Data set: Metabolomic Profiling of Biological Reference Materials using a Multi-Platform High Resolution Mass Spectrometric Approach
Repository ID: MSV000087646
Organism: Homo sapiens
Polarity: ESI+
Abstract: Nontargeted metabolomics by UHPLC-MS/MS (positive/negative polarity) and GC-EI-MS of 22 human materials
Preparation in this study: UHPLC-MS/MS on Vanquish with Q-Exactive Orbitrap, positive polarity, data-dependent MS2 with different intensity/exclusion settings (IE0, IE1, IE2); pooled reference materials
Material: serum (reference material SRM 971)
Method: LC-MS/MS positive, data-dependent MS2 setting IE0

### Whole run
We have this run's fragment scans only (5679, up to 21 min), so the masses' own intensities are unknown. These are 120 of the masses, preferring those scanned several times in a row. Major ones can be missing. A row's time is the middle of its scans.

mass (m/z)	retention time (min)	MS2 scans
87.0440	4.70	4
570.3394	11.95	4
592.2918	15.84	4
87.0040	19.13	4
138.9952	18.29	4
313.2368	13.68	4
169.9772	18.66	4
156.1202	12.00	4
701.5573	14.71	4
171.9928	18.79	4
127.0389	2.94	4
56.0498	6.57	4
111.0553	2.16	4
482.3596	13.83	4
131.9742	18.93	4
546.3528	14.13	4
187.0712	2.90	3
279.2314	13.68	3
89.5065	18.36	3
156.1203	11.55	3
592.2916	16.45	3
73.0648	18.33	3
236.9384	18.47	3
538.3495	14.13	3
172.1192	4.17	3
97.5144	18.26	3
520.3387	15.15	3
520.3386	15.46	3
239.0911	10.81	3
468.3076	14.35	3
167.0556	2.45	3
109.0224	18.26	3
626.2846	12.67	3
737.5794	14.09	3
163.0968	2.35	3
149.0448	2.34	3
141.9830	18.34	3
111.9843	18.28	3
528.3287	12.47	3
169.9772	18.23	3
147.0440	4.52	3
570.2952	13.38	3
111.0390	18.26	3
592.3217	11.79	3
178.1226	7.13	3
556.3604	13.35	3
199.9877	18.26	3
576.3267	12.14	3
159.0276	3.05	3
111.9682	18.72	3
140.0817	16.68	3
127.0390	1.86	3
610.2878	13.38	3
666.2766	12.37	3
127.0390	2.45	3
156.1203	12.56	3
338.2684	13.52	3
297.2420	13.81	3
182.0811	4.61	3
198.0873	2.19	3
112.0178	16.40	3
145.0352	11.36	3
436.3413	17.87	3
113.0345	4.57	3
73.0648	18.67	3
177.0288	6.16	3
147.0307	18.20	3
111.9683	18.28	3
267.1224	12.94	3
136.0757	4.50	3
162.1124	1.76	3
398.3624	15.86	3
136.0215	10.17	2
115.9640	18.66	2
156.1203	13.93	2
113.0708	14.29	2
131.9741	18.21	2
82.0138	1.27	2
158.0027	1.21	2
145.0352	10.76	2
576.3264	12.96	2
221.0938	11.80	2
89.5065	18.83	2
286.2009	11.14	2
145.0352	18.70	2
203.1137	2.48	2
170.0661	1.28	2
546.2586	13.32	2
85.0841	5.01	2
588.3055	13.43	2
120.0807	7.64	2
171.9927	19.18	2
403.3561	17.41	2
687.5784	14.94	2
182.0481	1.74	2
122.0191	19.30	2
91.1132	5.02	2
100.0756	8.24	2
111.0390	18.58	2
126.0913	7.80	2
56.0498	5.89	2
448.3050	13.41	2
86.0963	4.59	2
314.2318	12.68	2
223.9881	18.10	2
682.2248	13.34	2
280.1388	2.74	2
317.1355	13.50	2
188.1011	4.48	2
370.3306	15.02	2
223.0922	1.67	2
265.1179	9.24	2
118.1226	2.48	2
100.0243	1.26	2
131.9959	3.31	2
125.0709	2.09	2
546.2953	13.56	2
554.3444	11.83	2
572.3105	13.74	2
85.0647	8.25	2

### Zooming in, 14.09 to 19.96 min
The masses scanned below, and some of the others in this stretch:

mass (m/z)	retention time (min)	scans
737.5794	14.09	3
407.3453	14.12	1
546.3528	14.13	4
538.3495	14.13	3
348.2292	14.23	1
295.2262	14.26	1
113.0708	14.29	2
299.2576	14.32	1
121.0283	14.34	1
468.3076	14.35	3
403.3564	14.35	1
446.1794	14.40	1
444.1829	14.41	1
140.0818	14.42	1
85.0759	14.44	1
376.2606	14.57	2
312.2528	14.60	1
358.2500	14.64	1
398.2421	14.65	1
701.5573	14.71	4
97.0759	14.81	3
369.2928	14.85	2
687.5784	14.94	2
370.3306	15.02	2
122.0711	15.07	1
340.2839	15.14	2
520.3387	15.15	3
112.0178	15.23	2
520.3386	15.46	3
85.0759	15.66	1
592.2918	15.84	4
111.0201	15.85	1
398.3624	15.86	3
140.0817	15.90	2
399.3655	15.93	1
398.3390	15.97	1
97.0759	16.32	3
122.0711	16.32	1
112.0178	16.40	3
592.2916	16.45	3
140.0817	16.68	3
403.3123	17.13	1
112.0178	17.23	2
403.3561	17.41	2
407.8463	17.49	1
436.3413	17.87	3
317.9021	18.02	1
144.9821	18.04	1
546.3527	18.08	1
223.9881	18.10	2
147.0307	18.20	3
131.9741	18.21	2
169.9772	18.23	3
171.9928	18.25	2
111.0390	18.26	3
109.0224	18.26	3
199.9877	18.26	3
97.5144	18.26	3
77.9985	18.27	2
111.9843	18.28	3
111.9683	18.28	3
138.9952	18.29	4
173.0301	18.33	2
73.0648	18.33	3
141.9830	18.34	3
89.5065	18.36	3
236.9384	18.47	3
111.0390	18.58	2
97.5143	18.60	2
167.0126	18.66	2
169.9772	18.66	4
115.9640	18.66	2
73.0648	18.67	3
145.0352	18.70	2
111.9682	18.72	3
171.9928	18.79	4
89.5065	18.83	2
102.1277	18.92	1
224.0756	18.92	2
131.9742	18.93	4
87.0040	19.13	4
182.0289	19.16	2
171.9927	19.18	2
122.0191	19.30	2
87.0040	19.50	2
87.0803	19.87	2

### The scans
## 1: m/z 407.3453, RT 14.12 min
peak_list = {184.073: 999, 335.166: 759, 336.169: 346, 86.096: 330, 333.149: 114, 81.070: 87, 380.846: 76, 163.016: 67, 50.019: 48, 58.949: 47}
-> Fragments with one fitting formula: 86.096 C5H12N+, 81.070 C6H9+. Formula: undetermined. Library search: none.

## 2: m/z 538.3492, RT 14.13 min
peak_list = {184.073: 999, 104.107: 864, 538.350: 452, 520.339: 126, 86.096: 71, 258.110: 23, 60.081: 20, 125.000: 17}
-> [M+H]+ of LPC 18:1;O, C26H52NO8P.
Fragment ions: 86.096 = C5H12N+; 104.107 = C5H14NO+; 184.073 = C5H15NO4P+; 520.339 = C26H51NO7P+ (H2O lost); 538.350 = C26H53NO8P+ (precursor)

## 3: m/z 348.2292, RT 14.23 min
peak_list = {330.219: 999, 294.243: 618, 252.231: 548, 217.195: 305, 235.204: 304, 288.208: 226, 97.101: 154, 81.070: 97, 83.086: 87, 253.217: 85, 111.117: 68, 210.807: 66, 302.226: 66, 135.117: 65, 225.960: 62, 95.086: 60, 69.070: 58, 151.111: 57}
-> Losses from the precursor: H2O to 330.219, C2H4O2 to 288.208. Fragments with one fitting formula: 135.117 C10H15+, 111.117 C8H15+, 97.101 C7H13+, 95.086 C7H11+, 83.086 C6H11+, 81.070 C6H9+, 69.070 C5H9+. Candidate ion formulas, none certain: C18H35ClNO3+ 0.24. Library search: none.

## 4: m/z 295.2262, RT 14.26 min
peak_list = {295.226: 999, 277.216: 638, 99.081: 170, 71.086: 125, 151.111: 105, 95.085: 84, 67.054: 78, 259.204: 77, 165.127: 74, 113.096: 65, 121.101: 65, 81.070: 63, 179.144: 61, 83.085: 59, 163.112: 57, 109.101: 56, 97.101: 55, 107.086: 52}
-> C18H31O3+; most likely C18H30O3 as [M+H]+. No structure assigned. Likely class: Fatty Acyls.
Fragment ions: 67.054 = C5H7+; 71.086 = C5H11+; 81.070 = C6H9+; 83.085 = C6H11+; 95.085 = C7H11+; 97.101 = C7H13+; 99.081 = C6H11O+; 107.086 = C8H11+; 109.101 = C8H13+; 113.096 = C7H13O+; 121.101 = C9H13+; 151.111 = C10H15O+; 163.112 = C11H15O+; 165.127 = C11H17O+; 179.144 = C12H19O+; 259.204 = C18H27O+ (2 H2O lost); 277.216 = C18H29O2+ (H2O lost); 295.226 = C18H31O3+ (precursor)

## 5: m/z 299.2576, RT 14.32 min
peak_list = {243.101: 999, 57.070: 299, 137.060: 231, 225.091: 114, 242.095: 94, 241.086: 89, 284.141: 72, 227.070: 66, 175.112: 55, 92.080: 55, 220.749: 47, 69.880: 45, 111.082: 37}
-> Ion formula probably C18H35O3+. Another ion of the same compound would help confirm this.

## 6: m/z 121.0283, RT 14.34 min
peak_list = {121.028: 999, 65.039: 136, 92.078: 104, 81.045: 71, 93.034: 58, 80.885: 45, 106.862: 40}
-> Ion formula C7H5O2+; adduct and structure open.

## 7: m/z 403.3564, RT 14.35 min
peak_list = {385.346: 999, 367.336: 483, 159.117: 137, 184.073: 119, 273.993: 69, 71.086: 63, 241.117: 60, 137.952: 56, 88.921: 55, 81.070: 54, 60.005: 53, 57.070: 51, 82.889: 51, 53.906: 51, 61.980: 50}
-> C27H47O2+; most likely C27H46O2 as [M+H]+. No structure assigned. Likely class: Steroids and steroid derivatives.
Fragment ions: 57.070 = C4H9+; 71.086 = C5H11+; 81.070 = C6H9+; 159.117 = C12H15+; 367.336 = C27H43+ (2 H2O lost); 385.346 = C27H45O+ (H2O lost)

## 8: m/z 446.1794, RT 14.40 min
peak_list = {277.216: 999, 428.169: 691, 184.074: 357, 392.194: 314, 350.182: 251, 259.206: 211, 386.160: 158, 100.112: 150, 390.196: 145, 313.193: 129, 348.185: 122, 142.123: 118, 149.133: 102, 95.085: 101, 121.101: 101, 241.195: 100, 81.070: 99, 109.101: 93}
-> Losses from the precursor: H2O to 428.169, C2H4O2 to 386.160. Fragments with one fitting formula: 149.133 C11H17+, 142.123 C8H16NO+, 121.101 C9H13+, 109.101 C8H13+, 100.112 C6H14N+, 95.085 C7H11+, 81.070 C6H9+. Formula: undetermined. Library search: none.

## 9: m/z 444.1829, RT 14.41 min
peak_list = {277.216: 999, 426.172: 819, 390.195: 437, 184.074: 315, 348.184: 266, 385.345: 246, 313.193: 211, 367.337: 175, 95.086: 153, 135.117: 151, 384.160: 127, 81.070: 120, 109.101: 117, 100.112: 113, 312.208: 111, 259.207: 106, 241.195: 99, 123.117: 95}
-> Losses from the precursor: H2O to 426.172. Fragments with one fitting formula: 135.117 C10H15+, 123.117 C9H15+, 109.101 C8H13+, 100.112 C6H14N+, 95.086 C7H11+, 81.070 C6H9+. Formula: undetermined. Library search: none.

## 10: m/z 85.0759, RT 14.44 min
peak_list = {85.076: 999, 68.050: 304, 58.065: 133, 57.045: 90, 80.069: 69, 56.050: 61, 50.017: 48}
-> Ion formula C4H9N2+; adduct and structure open.
Fragment ions: 56.050 = C3H6N+ (CH3N lost); 57.045 = C2H5N2+ (C2H4 lost); 58.065 = C3H8N+ (HCN lost); 68.050 = C4H6N+ (NH3 lost); 85.076 = C4H9N2+ (precursor)

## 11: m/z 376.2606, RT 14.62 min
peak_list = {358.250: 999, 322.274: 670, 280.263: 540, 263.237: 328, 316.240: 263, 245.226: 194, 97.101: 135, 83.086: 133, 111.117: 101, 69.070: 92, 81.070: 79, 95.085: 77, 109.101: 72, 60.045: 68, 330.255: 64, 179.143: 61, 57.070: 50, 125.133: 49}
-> Ion formula probably C20H39ClNO3+.
Fragment ions: 57.070 = C4H9+; 60.045 = C2H6NO+; 69.070 = C5H9+; 81.070 = C6H9+; 83.086 = C6H11+; 95.085 = C7H11+; 97.101 = C7H13+; 109.101 = C8H13+; 111.117 = C8H15+; 125.133 = C9H17+; 179.143 = C12H19O+; 245.226 = C18H29+; 263.237 = C18H31O+; 280.263 = C18H34NO+ (C2H5ClO2 lost); 316.240 = C18H35ClNO+ (C2H4O2 lost); 322.274 = C20H36NO2+; 330.255 = C19H37ClNO+ (CH2O2 lost); 358.250 = C20H37ClNO2+ (H2O lost)

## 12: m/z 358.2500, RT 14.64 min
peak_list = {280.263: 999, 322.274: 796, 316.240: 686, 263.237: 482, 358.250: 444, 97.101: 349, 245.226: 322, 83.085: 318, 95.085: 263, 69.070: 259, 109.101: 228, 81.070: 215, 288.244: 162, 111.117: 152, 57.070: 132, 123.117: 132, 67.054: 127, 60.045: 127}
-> Losses from the precursor: HCl to 322.274, C2H2O to 316.240. Fragments with one fitting formula: 123.117 C9H15+, 111.117 C8H15+, 109.101 C8H13+, 97.101 C7H13+, 95.085 C7H11+, 83.085 C6H11+, 81.070 C6H9+, 69.070 C5H9+, 67.054 C5H7+, 60.045 C2H6NO+, 57.070 C4H9+. Formula: undetermined. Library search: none.

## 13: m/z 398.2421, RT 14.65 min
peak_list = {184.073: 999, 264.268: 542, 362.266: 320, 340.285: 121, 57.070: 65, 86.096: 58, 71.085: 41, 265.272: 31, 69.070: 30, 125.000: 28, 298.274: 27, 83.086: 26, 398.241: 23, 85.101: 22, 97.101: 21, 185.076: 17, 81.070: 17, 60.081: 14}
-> Losses from the precursor: HCl to 362.266. Fragments with one fitting formula: 86.096 C5H12N+, 57.070 C4H9+. Formula: undetermined. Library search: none.

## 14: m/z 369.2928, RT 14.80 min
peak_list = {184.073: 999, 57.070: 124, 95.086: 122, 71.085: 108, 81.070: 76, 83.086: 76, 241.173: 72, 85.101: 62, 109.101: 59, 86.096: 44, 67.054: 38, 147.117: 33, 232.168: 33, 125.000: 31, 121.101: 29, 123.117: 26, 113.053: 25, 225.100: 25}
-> Fragments with one fitting formula: 109.101 C8H13+, 95.086 C7H11+, 85.101 C6H13+, 83.086 C6H11+, 81.070 C6H9+, 71.085 C5H11+, 57.070 C4H9+. Formula: undetermined. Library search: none.

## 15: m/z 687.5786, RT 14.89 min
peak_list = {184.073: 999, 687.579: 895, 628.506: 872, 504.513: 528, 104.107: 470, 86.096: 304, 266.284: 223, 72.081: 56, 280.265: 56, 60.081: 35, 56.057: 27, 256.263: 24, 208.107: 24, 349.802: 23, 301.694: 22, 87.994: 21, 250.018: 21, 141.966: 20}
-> Likely the lipid SM 34:0;O2 (C39H81N2O6P, [M+H-H2O]+).
Fragment ions: 72.081 = C4H10N+; 86.096 = C5H12N+; 104.107 = C5H14NO+; 184.073 = C5H15NO4P+; 266.284 = C18H36N+; 280.265 = C18H34NO+; 504.513 = C34H66NO+; 628.506 = C36H71NO5P+ (C3H9N lost); 687.579 = C39H80N2O5P+ (precursor)

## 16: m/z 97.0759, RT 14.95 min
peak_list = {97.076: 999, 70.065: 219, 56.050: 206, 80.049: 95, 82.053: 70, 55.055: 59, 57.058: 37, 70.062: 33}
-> Ion formula C5H9N2+; adduct and structure open. This scan alone may not settle the call.
Fragment ions: 55.055 = C4H7+ (CH2N2 lost); 56.050 = C3H6N+ (C2H3N lost); 70.065 = C4H8N+ (HCN lost); 80.049 = C5H6N+ (NH3 lost); 97.076 = C5H9N2+ (precursor)

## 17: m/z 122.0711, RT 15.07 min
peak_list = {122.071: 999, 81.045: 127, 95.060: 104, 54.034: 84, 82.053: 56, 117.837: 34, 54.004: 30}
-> Ion formula C6H8N3+; adduct and structure open.
Fragment ions: 54.034 = C3H4N+ (C3H4N2 lost); 81.045 = C4H5N2+ (C2H3N lost); 95.060 = C5H7N2+ (HCN lost); 122.071 = C6H8N3+ (precursor)

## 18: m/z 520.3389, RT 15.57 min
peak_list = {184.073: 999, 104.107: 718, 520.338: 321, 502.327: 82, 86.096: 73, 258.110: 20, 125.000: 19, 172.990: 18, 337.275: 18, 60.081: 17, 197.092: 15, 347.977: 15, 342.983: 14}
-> Lipid: LPC 18:2 (C26H50NO7P, [M+H]+).
Fragment ions: 86.096 = C5H12N+; 104.107 = C5H14NO+; 184.073 = C5H15NO4P+; 502.327 = C26H49NO6P+ (H2O lost); 520.338 = C26H51NO7P+ (precursor)

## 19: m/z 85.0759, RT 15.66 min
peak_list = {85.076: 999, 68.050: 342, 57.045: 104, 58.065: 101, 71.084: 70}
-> Ion formula C4H9N2+; adduct and structure open.
Fragment ions: 57.045 = C2H5N2+ (C2H4 lost); 58.065 = C3H8N+ (HCN lost); 68.050 = C4H6N+ (NH3 lost); 85.076 = C4H9N2+ (precursor)
Possible structures for C4H8N2 [M+H]+ (probability): 4-aminobutanenitrile, N#CCCCN, p=0.22; 3,4-dihydro-2H-pyrrol-5-amine, NC1=NCCC1, p=0.04; none of these, p=0.74

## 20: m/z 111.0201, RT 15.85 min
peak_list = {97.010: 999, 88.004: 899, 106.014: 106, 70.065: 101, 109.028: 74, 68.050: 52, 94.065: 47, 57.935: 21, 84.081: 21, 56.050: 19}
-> Formula: undetermined. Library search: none.

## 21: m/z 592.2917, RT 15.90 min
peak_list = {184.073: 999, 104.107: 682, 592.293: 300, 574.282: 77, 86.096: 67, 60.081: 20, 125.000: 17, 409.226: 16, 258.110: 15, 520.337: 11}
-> Fragments with one fitting formula: 104.107 C5H14NO+, 86.096 C5H12N+. Often a marker: 104.107 (choline); isomers are possible. Candidate ion formulas, none certain: C34H42NO8+ 0.48; C29H47NNaO8S+ 0.17. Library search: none.

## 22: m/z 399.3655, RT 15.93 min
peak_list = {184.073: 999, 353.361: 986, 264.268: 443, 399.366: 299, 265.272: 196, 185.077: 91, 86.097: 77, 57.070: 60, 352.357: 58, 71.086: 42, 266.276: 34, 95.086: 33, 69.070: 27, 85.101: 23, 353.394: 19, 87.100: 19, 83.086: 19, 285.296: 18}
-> Losses from the precursor: CH2O2 to 353.361. Fragments with one fitting formula: 86.097 C5H12N+, 57.070 C4H9+. Formula: undetermined. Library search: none.

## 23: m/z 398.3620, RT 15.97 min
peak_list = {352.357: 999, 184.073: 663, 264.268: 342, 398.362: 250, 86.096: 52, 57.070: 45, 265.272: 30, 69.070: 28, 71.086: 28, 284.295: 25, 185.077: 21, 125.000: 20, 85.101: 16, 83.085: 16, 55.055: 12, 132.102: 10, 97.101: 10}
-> Losses from the precursor: CH2O2 to 352.357. Fragments with one fitting formula: 86.096 C5H12N+. Formula: undetermined. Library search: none.

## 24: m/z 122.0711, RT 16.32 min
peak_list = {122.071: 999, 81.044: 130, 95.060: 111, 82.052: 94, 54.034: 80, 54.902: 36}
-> Ion formula C6H8N3+; adduct and structure open.
Fragment ions: 54.034 = C3H4N+ (C3H4N2 lost); 81.044 = C4H5N2+ (C2H3N lost); 95.060 = C5H7N2+ (HCN lost); 122.071 = C6H8N3+ (precursor)

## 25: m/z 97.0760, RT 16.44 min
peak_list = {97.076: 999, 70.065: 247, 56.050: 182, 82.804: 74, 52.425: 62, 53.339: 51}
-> Ion formula C5H9N2+; adduct and structure open.
Fragment ions: 56.050 = C3H6N+ (C2H3N lost); 70.065 = C4H8N+ (HCN lost); 97.076 = C5H9N2+ (precursor)

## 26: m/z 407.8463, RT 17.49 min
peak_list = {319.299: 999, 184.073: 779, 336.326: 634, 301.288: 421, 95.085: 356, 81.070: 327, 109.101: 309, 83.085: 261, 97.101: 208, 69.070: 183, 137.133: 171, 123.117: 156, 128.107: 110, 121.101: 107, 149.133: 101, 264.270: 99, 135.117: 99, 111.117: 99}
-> Fragments with one fitting formula: 137.133 C10H17+, 135.117 C10H15+, 128.107 C7H14NO+, 123.117 C9H15+, 121.101 C9H13+, 111.117 C8H15+, 109.101 C8H13+, 97.101 C7H13+, 95.085 C7H11+, 83.085 C6H11+, 81.070 C6H9+, 69.070 C5H9+. Formula: undetermined. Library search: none.

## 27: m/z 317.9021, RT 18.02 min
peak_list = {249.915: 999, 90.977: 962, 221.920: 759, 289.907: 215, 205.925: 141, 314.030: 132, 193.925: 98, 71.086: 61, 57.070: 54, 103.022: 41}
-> Likely inorganic or metal-containing ion.

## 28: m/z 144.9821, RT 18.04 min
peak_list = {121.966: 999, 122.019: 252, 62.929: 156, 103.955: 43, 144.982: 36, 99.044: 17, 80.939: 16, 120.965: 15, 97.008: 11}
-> Likely inorganic or metal-containing ion.

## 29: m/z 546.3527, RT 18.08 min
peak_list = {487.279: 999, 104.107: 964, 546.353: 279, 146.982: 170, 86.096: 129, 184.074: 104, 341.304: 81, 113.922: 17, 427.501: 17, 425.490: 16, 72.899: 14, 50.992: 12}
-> LPC 18:0, C26H54NO7P, [M+Na]+ (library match). Compound class: lysophosphatidylcholine.
Fragment ions: 86.096 = C5H12N+; 104.107 = C5H14NO+; 146.982 = C2H5NaO4P+; 341.304 = C21H41O3+; 487.279 = C23H45NaO7P+ (C3H9N lost); 546.353 = C26H54NNaO7P+ (precursor)

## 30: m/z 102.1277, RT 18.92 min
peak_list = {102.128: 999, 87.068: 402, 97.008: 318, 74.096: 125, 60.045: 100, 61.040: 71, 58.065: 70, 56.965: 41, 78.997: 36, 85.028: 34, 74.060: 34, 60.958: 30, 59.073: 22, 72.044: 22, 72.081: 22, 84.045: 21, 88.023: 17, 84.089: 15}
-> C6H16N+; most likely C6H15N as [M+H]+. No structure assigned.

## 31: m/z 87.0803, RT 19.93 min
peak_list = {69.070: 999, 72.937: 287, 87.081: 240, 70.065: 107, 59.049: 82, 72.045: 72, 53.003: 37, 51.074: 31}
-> Losses from the precursor: H2O to 69.070. Fragments with one fitting formula: 69.070 C5H9+, 59.049 C3H7O+. Formula: undetermined. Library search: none.

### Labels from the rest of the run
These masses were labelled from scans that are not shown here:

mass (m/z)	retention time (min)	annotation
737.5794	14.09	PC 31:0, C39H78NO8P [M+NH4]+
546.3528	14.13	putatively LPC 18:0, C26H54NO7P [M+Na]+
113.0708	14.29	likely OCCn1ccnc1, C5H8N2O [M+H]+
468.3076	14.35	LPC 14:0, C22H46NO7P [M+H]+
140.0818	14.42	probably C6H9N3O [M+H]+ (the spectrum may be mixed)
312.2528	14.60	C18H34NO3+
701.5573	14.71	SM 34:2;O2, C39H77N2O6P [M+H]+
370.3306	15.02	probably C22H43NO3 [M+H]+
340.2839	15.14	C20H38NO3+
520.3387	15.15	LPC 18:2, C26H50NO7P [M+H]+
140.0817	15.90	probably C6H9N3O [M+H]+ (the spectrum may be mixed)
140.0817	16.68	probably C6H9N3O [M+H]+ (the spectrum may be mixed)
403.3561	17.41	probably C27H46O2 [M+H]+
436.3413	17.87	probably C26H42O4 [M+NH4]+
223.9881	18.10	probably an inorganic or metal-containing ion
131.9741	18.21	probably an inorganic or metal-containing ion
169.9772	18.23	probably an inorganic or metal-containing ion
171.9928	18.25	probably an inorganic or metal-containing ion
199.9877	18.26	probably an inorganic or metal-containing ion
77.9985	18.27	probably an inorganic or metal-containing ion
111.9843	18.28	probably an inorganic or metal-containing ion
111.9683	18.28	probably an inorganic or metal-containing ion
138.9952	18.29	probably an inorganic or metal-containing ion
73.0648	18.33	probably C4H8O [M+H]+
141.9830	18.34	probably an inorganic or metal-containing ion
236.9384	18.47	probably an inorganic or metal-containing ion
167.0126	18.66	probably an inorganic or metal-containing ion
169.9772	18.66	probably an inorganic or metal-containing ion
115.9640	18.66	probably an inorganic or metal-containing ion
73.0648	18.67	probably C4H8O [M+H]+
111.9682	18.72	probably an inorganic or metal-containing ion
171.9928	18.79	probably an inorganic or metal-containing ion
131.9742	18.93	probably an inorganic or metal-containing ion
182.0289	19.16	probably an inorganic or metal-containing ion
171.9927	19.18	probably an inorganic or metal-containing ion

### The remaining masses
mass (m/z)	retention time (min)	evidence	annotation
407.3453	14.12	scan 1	unknown
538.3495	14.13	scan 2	LPC 18:1;O, C26H52NO8P [M+H]+
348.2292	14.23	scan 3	unknown
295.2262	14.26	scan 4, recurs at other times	probably C18H30O3 [M+H]+ (perhaps background, or a peak's tail)
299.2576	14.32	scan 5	tentatively C18H35O3+
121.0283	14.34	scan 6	probably C7H5O2+
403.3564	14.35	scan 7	probably C27H46O2 [M+H]+
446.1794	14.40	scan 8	unknown
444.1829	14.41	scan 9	unknown
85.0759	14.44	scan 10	C4H9N2+
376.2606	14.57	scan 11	tentatively C20H39ClNO3+
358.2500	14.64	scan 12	unknown
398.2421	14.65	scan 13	unknown
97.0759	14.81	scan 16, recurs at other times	probably C5H9N2+ (perhaps background, or a peak's tail)
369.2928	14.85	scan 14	unknown
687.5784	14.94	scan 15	likely SM 34:0;O2, C39H81N2O6P [M+H-H2O]+
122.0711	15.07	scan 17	C6H8N3+
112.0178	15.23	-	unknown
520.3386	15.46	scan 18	LPC 18:2, C26H50NO7P [M+H]+
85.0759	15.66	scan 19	C4H9N2+
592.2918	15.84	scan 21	unknown
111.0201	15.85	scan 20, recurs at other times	unknown (perhaps background, or a peak's tail)
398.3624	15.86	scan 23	unknown
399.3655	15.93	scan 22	unknown
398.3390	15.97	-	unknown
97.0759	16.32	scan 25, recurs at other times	C5H9N2+ (perhaps background, or a peak's tail)
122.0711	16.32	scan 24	C6H8N3+
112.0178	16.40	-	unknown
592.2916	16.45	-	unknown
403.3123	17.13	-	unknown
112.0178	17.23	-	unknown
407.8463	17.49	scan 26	unknown
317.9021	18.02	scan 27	probably an inorganic or metal-containing ion
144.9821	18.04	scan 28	probably an inorganic or metal-containing ion
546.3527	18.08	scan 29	putatively LPC 18:0, C26H54NO7P [M+Na]+
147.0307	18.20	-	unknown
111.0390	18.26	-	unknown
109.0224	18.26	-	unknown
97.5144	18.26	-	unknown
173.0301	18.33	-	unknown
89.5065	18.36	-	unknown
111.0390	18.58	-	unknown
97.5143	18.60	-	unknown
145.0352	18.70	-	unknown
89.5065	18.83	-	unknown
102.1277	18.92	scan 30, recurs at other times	probably C6H15N [M+H]+ (perhaps background, or a peak's tail)
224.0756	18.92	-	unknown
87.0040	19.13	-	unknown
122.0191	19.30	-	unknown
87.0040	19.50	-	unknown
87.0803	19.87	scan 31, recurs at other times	unknown (perhaps background, or a peak's tail)